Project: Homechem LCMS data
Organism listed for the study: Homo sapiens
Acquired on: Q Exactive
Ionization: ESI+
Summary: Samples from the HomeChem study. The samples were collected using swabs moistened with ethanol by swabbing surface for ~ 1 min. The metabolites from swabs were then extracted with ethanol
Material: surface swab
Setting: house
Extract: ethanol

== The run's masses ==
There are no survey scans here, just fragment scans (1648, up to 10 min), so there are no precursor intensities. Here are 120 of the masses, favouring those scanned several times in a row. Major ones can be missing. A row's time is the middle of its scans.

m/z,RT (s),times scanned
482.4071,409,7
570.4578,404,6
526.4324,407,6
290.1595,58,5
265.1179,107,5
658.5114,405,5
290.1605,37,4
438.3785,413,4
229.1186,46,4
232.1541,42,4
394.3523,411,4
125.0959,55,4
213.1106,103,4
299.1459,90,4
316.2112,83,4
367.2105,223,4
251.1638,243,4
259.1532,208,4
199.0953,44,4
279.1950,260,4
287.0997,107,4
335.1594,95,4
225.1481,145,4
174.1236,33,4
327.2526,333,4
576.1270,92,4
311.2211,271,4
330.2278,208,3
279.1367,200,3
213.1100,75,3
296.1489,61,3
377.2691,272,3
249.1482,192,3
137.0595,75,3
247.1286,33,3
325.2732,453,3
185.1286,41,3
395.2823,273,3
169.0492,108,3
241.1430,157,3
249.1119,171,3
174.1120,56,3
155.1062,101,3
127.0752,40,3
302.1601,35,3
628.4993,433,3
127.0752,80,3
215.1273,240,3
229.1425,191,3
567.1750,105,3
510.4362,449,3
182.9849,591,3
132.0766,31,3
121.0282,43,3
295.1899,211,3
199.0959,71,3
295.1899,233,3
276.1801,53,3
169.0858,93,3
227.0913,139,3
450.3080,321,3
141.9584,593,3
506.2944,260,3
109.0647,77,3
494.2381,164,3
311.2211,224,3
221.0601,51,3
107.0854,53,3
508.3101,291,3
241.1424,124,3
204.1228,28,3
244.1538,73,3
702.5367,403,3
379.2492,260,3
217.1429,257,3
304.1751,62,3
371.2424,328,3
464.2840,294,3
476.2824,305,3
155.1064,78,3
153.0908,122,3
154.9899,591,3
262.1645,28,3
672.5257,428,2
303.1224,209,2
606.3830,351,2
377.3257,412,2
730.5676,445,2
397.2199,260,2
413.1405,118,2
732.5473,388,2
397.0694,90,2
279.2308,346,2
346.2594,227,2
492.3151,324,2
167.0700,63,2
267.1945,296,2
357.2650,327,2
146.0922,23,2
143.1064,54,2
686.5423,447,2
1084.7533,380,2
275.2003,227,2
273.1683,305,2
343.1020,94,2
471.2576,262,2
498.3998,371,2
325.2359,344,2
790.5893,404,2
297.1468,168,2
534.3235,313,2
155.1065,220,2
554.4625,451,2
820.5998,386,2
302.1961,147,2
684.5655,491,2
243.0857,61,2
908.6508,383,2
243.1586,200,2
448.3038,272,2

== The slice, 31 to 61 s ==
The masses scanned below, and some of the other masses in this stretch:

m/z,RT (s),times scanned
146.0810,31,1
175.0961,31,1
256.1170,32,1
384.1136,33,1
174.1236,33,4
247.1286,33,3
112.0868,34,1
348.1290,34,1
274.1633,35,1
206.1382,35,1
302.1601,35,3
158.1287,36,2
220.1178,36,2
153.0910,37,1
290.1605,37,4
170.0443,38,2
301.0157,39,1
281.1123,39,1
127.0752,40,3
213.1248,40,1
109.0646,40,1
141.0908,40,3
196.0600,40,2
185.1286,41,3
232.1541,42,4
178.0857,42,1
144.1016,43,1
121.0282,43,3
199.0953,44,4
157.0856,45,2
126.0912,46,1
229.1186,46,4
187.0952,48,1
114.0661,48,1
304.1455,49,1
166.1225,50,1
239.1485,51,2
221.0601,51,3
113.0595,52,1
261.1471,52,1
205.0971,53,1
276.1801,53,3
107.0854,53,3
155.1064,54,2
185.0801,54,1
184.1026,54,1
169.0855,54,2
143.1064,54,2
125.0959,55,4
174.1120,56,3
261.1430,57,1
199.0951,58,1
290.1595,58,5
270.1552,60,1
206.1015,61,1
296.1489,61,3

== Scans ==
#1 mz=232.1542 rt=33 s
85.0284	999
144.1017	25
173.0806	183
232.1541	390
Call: The ion is C11H22NO4+.
Annotated peaks:
232.1541 = C11H22NO4+ precursor
173.0806 = C8H13O4+ loss of C3H9N
85.0284 = C4H5O2+

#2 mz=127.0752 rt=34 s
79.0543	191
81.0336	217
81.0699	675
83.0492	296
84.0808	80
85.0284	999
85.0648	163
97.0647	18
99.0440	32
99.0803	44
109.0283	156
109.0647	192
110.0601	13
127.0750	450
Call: The ion is C7H11O2+.
Annotated peaks:
127.0750 = C7H11O2+ precursor
109.0647 = C7H9O+ loss of H2O
99.0803 = C6H11O+ loss of CO
85.0648 = C5H9O+ loss of C2H2O
85.0284 = C4H5O2+ loss of C3H6
83.0492 = C5H7O+ loss of C2H4O
81.0699 = C6H9+ loss of CH2O2
81.0336 = C5H5O+ loss of C2H6O
79.0543 = C6H7+ loss of CH4O2

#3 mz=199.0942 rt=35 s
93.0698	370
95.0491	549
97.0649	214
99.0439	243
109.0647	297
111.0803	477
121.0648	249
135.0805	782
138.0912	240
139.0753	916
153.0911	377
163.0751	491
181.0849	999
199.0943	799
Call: Tentative composition C6H11N6O2+. A better scan would help confirm this.

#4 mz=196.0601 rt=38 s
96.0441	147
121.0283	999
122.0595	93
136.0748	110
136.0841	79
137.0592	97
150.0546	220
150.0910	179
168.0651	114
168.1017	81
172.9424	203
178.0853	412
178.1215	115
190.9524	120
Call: Tentatively m-Hydroxyhippuric acid, O=C(O)CNC(=O)c1cccc(O)c1 (C9H9NO4, [M+H]+).
Annotated peaks:
168.0651 = C8H10NO3+ loss of CO
150.0546 = C8H8NO2+ loss of CH2O2
137.0592 = C8H9O2+ loss of CHNO2
122.0595 = C7H8NO+ loss of C2H2O3
121.0283 = C7H5O2+ loss of C2H5NO2
96.0441 = C5H6NO+
Chance of each structure for C9H9NO4 [M+H]+:
m-Hydroxyhippuric acid, O=C(O)CNC(=O)c1cccc(O)c1 68%
other 32%

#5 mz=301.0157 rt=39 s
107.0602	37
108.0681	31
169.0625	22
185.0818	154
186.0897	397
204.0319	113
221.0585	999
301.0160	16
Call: Neutral losses: SO3 to 221.0585. Formula candidates: C10H10ClN4O3S+ 0.11.

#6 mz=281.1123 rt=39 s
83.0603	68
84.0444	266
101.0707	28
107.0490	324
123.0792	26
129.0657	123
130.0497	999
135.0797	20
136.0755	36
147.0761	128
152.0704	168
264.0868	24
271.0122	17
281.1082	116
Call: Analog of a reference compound (NC(=O)CCC(NC(=O)CCc1ccccc1)C(=O)O); mass difference +1.9793, +O -CH2. Ion C13H17N2O5+, neutral C13H16N2O5.
Annotated peaks:
264.0868 = C13H14NO5+ loss of NH3
152.0704 = C8H10NO2+
147.0761 = C5H11N2O3+
130.0497 = C5H8NO3+
129.0657 = C5H9N2O2+
107.0490 = C7H7O+
101.0707 = C4H9N2O+
84.0444 = C4H6NO+
83.0603 = C4H7N2+

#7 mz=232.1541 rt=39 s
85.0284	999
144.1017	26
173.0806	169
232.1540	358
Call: The ion is C11H22NO4+.
Annotated peaks:
232.1540 = C11H22NO4+ precursor
173.0806 = C8H13O4+ loss of C3H9N
85.0284 = C4H5O2+

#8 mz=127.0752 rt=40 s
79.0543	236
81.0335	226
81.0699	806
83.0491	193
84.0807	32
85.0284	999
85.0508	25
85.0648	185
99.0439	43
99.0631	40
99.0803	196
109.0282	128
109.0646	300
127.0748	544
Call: The ion is C7H11O2+.
Annotated peaks:
127.0748 = C7H11O2+ precursor
109.0646 = C7H9O+ loss of H2O
99.0803 = C6H11O+ loss of CO
99.0439 = C5H7O2+ loss of C2H4
85.0648 = C5H9O+ loss of C2H2O
85.0284 = C4H5O2+ loss of C3H6
83.0491 = C5H7O+ loss of C2H4O
81.0699 = C6H9+ loss of CH2O2
81.0335 = C5H5O+ loss of C2H6O
79.0543 = C6H7+ loss of CH4O2

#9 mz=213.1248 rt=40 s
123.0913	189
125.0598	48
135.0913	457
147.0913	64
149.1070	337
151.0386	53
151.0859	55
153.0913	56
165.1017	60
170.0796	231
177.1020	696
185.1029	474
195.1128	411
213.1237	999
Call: Low-mass fragments fit 153.0913 C9H13O2+, 149.1070 C9H13N2+, 147.0913 C9H11N2+, 135.0913 C8H11N2+, 125.0598 C7H9O2+, 123.0913 C7H11N2+.

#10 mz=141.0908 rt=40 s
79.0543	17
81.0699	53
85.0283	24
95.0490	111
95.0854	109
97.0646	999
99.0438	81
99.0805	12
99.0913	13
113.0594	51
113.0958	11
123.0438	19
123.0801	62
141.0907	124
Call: The ion is C8H13O2+.
Annotated peaks:
141.0907 = C8H13O2+ precursor
123.0801 = C8H11O+ loss of H2O
113.0594 = C6H9O2+ loss of C2H4
99.0438 = C5H7O2+ loss of C3H6
97.0646 = C6H9O+ loss of C2H4O
95.0854 = C7H11+ loss of CH2O2
95.0490 = C6H7O+ loss of C2H6O
81.0699 = C6H9+ loss of C2H4O2

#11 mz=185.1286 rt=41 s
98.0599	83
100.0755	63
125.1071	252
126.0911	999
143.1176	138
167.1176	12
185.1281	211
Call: The ion is C9H17N2O2+.
Annotated peaks:
185.1281 = C9H17N2O2+ precursor
143.1176 = C7H15N2O+ loss of C2H2O
126.0911 = C7H12NO+ loss of C2H5NO
100.0755 = C5H10NO+ loss of C4H7NO
98.0599 = C5H8NO+ loss of C4H9NO

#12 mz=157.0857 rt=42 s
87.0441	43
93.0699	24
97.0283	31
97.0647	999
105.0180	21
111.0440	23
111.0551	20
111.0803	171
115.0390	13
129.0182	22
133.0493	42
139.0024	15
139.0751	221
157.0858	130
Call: The ion is C8H13O3+.
Annotated peaks:
157.0858 = C8H13O3+ precursor
139.0751 = C8H11O2+ loss of H2O
111.0803 = C7H11O+ loss of CH2O2
97.0647 = C6H9O+ loss of C2H4O2
87.0441 = C4H7O2+ loss of C4H6O

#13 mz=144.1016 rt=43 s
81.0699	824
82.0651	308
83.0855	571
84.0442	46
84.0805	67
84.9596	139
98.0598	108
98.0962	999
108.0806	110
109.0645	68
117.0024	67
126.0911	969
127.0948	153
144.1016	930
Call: The ion is C7H14NO2+.
Annotated peaks:
144.1016 = C7H14NO2+ precursor
126.0911 = C7H12NO+ loss of H2O
109.0645 = C7H9O+ loss of H2O + NH3
108.0806 = C7H10N+ loss of 2 H2O
98.0962 = C6H12N+ loss of CH2O2
98.0598 = C5H8NO+ loss of C2H6O
84.0805 = C5H10N+ loss of C2H4O2
84.0442 = C4H6NO+ loss of C3H8O
83.0855 = C6H11+ loss of CH3NO2
82.0651 = C5H8N+ loss of C2H6O2
81.0699 = C6H9+ loss of CH5NO2

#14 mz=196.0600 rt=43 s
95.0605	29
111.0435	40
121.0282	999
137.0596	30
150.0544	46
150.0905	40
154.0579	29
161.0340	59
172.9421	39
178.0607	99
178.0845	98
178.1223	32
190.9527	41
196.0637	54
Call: The ion is C9H10NO4+.
Annotated peaks:
150.0544 = C8H8NO2+ loss of CH2O2
121.0282 = C7H5O2+ loss of C2H5NO2
111.0435 = C6H7O2+ loss of C3H3NO2

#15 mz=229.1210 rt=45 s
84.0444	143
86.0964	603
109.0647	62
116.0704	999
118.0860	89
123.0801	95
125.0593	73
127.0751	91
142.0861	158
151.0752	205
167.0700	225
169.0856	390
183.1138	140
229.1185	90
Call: Neutral losses: C6H6 to 151.0752. Low-mass fragments fit 127.0751 C7H11O2+, 123.0801 C8H11O+, 109.0647 C7H9O+, 86.0964 C5H12N+.

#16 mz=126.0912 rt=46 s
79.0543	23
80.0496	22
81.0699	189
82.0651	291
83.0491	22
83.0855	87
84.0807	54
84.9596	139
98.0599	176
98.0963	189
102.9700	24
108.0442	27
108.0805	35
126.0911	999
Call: The ion is C7H12NO+. Possibly formed in the source.
Annotated peaks:
126.0911 = C7H12NO+ precursor
108.0805 = C7H10N+ loss of H2O
98.0963 = C6H12N+ loss of CO
98.0599 = C5H8NO+ loss of C2H4
84.0807 = C5H10N+ loss of C2H2O
83.0855 = C6H11+ loss of HNCO
83.0491 = C5H7O+ loss of C2H5N
82.0651 = C5H8N+ loss of C2H4O
81.0699 = C6H9+ loss of CH3NO
80.0496 = C5H6N+ loss of C2H6O
79.0543 = C6H7+ loss of CH5NO

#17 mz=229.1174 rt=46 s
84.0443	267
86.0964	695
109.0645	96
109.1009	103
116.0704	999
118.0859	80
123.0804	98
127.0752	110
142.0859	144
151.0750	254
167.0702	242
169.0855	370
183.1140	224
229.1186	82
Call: Tentative composition C10H17N2O4+.
Annotated peaks:
229.1186 = C10H17N2O4+ precursor
169.0855 = C9H13O3+ loss of CH4N2O
167.0702 = C9H11O3+ loss of CH6N2O
151.0750 = C9H11O2+ loss of CH6N2O2
142.0859 = C7H12NO2+ loss of C3H5NO2
127.0752 = C7H11O2+
123.0804 = C8H11O+
118.0859 = C5H12NO2+
116.0704 = C5H10NO2+
109.1009 = C8H13+
109.0645 = C7H9O+
86.0964 = C5H12N+
84.0443 = C4H6NO+

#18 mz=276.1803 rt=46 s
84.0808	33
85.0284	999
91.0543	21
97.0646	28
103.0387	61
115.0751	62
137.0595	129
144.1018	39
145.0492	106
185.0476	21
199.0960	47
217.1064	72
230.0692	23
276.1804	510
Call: [M+H]+ of CAR 6:0;O, C13H25NO5 (rule-based lipid annotation). The places of the oxygens and of any double bond are not determined.
Annotated peaks:
276.1804 = C13H26NO5+ precursor
217.1064 = C10H17O5+ loss of C3H9N
199.0960 = C10H15O4+
145.0492 = C6H9O4+
137.0595 = C8H9O2+
115.0751 = C6H11O2+
103.0387 = C4H7O3+
85.0284 = C4H5O2+

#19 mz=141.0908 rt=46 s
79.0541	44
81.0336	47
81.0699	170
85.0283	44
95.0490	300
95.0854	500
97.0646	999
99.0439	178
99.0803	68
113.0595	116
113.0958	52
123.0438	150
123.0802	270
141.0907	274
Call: The ion is C8H13O2+.
Annotated peaks:
141.0907 = C8H13O2+ precursor
123.0802 = C8H11O+ loss of H2O
113.0958 = C7H13O+ loss of CO
113.0595 = C6H9O2+ loss of C2H4
99.0803 = C6H11O+ loss of C2H2O
99.0439 = C5H7O2+ loss of C3H6
97.0646 = C6H9O+ loss of C2H4O
95.0854 = C7H11+ loss of CH2O2
95.0490 = C6H7O+ loss of C2H6O
85.0283 = C4H5O2+ loss of C4H8
81.0699 = C6H9+ loss of C2H4O2
81.0336 = C5H5O+ loss of C3H8O
79.0541 = C6H7+ loss of C2H6O2

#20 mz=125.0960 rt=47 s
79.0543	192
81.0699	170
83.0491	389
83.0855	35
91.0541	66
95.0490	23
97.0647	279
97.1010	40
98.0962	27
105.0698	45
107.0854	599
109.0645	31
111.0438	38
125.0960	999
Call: The ion is C8H13O+. Likely class: Organooxygen compounds.
Annotated peaks:
109.0645 = C7H9O+ loss of CH4
107.0854 = C8H11+ loss of H2O
97.1010 = C7H13+ loss of CO
97.0647 = C6H9O+ loss of C2H4
91.0541 = C7H7+
83.0855 = C6H11+ loss of C2H2O
83.0491 = C5H7O+ loss of C3H6
81.0699 = C6H9+ loss of C2H4O
79.0543 = C6H7+ loss of C2H6O

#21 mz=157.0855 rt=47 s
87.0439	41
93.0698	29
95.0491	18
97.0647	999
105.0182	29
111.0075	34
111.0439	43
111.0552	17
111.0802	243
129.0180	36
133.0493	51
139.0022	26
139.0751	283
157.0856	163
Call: The ion is C8H13O3+. A better scan would help confirm this.
Annotated peaks:
157.0856 = C8H13O3+ precursor
139.0751 = C8H11O2+ loss of H2O
111.0802 = C7H11O+ loss of CH2O2
111.0439 = C6H7O2+ loss of C2H6O
97.0647 = C6H9O+ loss of C2H4O2
87.0439 = C4H7O2+ loss of C4H6O

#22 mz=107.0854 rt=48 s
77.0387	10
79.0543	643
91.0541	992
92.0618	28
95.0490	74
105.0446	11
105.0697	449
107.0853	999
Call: The ion is C8H11+.
Annotated peaks:
107.0853 = C8H11+ precursor
91.0541 = C7H7+ loss of CH4
79.0543 = C6H7+ loss of C2H4

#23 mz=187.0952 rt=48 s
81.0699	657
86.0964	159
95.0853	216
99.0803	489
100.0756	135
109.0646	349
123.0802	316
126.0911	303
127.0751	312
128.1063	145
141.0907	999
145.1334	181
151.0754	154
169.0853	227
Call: Neutral losses: H2O to 169.0853, CH2O2 to 141.0907, C2H4O2 to 127.0751, CH2O2 + H2O to 123.0802. Low-mass fragments fit 141.0907 C8H13O2+, 127.0751 C7H11O2+, 126.0911 C7H12NO+, 123.0802 C8H11O+, 109.0646 C7H9O+, 99.0803 C6H11O+, 95.0853 C7H11+, 81.0699 C6H9+.

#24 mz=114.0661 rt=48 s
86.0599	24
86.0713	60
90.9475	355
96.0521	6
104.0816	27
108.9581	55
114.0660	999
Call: Tentative composition C4H8N3O+.

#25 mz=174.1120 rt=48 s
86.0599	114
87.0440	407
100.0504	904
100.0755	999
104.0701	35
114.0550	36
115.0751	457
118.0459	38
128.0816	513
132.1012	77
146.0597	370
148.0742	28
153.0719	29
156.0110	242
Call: Ion C8H16NO3+, likely [M+H]+ of C8H15NO3; structure open.

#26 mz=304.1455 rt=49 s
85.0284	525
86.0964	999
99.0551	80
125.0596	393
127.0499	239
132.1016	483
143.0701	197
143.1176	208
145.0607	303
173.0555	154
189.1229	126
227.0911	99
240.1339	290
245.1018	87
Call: Low-mass fragments fit 145.0607 C5H9N2O3+, 99.0551 C4H7N2O+, 86.0964 C5H12N+, 85.0284 C4H5O2+. Formula candidates: C17H23NO2P+ 0.27.

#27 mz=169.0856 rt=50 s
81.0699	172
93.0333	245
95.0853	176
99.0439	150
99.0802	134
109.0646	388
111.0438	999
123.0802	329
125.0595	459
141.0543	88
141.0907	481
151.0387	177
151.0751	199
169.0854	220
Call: The ion is C9H13O3+.
Annotated peaks:
169.0854 = C9H13O3+ precursor
151.0751 = C9H11O2+ loss of H2O
141.0907 = C8H13O2+ loss of CO
141.0543 = C7H9O3+ loss of C2H4
125.0595 = C7H9O2+ loss of C2H4O
123.0802 = C8H11O+ loss of CH2O2
111.0438 = C6H7O2+ loss of C3H6O
109.0646 = C7H9O+ loss of C2H4O2
99.0802 = C6H11O+ loss of C3H2O2
99.0439 = C5H7O2+ loss of C4H6O
95.0853 = C7H11+ loss of C2H2O3
93.0333 = C6H5O+ loss of C3H8O2
81.0699 = C6H9+ loss of C3H4O3

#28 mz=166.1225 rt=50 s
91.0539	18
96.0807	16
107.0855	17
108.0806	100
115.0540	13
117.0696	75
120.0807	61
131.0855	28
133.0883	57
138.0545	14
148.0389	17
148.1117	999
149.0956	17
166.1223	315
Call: The ion is C10H16NO+.
Annotated peaks:
166.1223 = C10H16NO+ precursor
148.1117 = C10H14N+ loss of H2O
120.0807 = C8H10N+ loss of C2H6O
117.0696 = C9H9+
108.0806 = C7H10N+ loss of C3H6O

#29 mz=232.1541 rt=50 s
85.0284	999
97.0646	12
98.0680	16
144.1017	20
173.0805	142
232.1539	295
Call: Fragments are those of a acylcarnitine. Mass fits CAR 4:0, C11H21NO4, as [M+H]+.
Annotated peaks:
232.1539 = C11H22NO4+ precursor
173.0805 = C8H13O4+ loss of C3H9N
85.0284 = C4H5O2+

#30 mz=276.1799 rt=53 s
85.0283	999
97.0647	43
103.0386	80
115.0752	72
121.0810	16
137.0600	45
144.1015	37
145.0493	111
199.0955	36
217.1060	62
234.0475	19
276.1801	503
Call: [M+H]+ of CAR 6:0;O, C13H25NO5 (rule-based lipid annotation).
Annotated peaks:
276.1801 = C13H26NO5+ precursor
217.1060 = C10H17O5+ loss of C3H9N
145.0493 = C6H9O4+
137.0600 = C8H9O2+
115.0752 = C6H11O2+
103.0386 = C4H7O3+
97.0647 = C6H9O+
85.0283 = C4H5O2+

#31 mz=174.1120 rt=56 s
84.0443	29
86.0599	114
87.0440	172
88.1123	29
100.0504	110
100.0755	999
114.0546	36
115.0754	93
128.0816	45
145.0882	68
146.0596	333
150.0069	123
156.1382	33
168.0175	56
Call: Ion C8H16NO3+, likely [M+H]+ of C8H15NO3; structure open.
Annotated peaks:
115.0754 = C6H11O2+ loss of C2H5NO
100.0755 = C5H10NO+ loss of C3H6O2
87.0440 = C4H7O2+ loss of C4H9NO
86.0599 = C4H8NO+ loss of C4H8O2

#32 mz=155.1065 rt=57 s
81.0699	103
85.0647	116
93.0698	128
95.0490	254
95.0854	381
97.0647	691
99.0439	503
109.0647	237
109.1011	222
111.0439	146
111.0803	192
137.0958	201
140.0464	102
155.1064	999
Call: Ion C9H15O2+, likely [M+H]+ of C9H14O2; structure open.
Annotated peaks:
155.1064 = C9H15O2+ precursor
137.0958 = C9H13O+ loss of H2O
111.0803 = C7H11O+ loss of C2H4O
111.0439 = C6H7O2+ loss of C3H8
109.1011 = C8H13+ loss of CH2O2
109.0647 = C7H9O+ loss of C2H6O
99.0439 = C5H7O2+ loss of C4H8
97.0647 = C6H9O+ loss of C3H6O
95.0854 = C7H11+ loss of C2H4O2
95.0490 = C6H7O+ loss of C3H8O
93.0698 = C7H9+ loss of C2H6O2
85.0647 = C5H9O+ loss of C4H6O
81.0699 = C6H9+ loss of C3H6O2

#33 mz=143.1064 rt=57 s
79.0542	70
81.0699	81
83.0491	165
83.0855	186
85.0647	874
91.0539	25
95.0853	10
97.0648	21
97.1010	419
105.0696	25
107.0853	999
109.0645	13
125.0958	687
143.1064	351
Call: Ion C8H15O2+, likely [M+H]+ of C8H14O2; structure open.
Annotated peaks:
143.1064 = C8H15O2+ precursor
107.0853 = C8H11+ loss of 2 H2O
97.1010 = C7H13+ loss of CH2O2
85.0647 = C5H9O+ loss of C3H6O
83.0855 = C6H11+ loss of C2H4O2
83.0491 = C5H7O+ loss of C3H8O
81.0699 = C6H9+ loss of C2H6O2
79.0542 = C6H7+

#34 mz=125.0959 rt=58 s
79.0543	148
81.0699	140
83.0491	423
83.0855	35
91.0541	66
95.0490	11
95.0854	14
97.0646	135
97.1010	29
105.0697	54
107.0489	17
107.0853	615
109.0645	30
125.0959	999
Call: Elutes with scan 33, and together they fit one molecule, C8H14O2, as [M+H]+ there and [M+H-H2O]+ here. That would make the ion C8H13O+.
Annotated peaks:
109.0645 = C7H9O+ loss of CH4
107.0853 = C8H11+ loss of H2O
97.1010 = C7H13+ loss of CO
97.0646 = C6H9O+ loss of C2H4
91.0541 = C7H7+
83.0855 = C6H11+ loss of C2H2O
83.0491 = C5H7O+ loss of C3H6
81.0699 = C6H9+ loss of C2H4O
79.0543 = C6H7+ loss of C2H6O

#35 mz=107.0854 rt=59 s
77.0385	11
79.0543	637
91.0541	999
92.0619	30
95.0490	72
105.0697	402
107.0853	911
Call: Appears at about the same time as scan 33, and together they fit one molecule, C8H14O2, as [M+H]+ there and [M+H-2H2O]+ here. So this ion is probably C8H11+.
Annotated peaks:
107.0853 = C8H11+ precursor
91.0541 = C7H7+ loss of CH4
79.0543 = C6H7+ loss of C2H4

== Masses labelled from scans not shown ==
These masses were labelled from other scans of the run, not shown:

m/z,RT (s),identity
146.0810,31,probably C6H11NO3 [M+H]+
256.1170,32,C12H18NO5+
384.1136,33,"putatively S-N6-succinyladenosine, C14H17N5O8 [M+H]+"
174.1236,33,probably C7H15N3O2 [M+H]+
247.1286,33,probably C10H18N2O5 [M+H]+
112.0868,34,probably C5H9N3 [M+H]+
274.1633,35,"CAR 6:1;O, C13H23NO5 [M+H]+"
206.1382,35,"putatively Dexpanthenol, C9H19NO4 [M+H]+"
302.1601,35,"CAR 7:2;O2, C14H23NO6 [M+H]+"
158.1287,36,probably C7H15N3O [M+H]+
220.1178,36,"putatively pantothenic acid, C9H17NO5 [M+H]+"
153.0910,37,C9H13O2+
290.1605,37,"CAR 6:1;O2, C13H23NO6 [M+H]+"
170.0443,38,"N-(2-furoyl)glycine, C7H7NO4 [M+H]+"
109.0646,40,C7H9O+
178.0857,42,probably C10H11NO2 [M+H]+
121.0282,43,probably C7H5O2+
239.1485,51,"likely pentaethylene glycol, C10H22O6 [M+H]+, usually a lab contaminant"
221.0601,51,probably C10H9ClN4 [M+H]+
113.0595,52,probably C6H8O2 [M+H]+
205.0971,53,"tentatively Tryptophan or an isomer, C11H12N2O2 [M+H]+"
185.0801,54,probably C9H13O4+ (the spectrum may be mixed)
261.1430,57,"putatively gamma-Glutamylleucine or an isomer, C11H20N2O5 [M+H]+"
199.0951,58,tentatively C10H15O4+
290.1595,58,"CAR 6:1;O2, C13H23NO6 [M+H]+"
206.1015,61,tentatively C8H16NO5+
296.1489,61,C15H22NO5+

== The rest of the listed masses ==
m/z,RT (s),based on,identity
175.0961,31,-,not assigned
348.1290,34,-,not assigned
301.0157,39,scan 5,not assigned
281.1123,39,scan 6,C13H17N2O5+
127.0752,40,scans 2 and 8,C7H11O2+
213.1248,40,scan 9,not assigned
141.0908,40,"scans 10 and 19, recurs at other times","C8H13O2+ (perhaps background, or a peak's tail)"
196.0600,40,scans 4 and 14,"tentatively m-Hydroxyhippuric acid, C9H9NO4 [M+H]+"
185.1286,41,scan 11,C9H17N2O2+
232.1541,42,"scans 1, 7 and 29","CAR 4:0, C11H21NO4 [M+H]+"
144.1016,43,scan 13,C7H14NO2+
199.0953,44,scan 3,tentatively C6H11N6O2+
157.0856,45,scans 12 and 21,C8H13O3+
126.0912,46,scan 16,C7H12NO+
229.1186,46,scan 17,tentatively C10H17N2O4+
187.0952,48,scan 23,not assigned
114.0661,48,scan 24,tentatively C4H8N3O+
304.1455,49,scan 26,not assigned
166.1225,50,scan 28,C10H16NO+
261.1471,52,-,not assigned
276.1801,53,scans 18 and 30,"CAR 6:0;O, C13H25NO5 [M+H]+"
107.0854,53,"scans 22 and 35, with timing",probably [M+H-2H2O]+ of the molecule that gives 143.1064 (C8H14O2)
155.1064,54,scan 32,probably C9H14O2 [M+H]+
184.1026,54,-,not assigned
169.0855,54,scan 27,C9H13O3+
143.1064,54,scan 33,probably C8H14O2 [M+H]+
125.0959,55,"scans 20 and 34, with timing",probably [M+H-H2O]+ of the molecule that gives 143.1064 (C8H14O2)
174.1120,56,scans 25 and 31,probably C8H15NO3 [M+H]+
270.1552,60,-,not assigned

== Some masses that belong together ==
- At 54 s, 3 masses probably come from one molecule, C8H14O2: 143.1064 [M+H]+, 125.0959 [M+H-H2O]+ and 107.0854 [M+H-2H2O]+.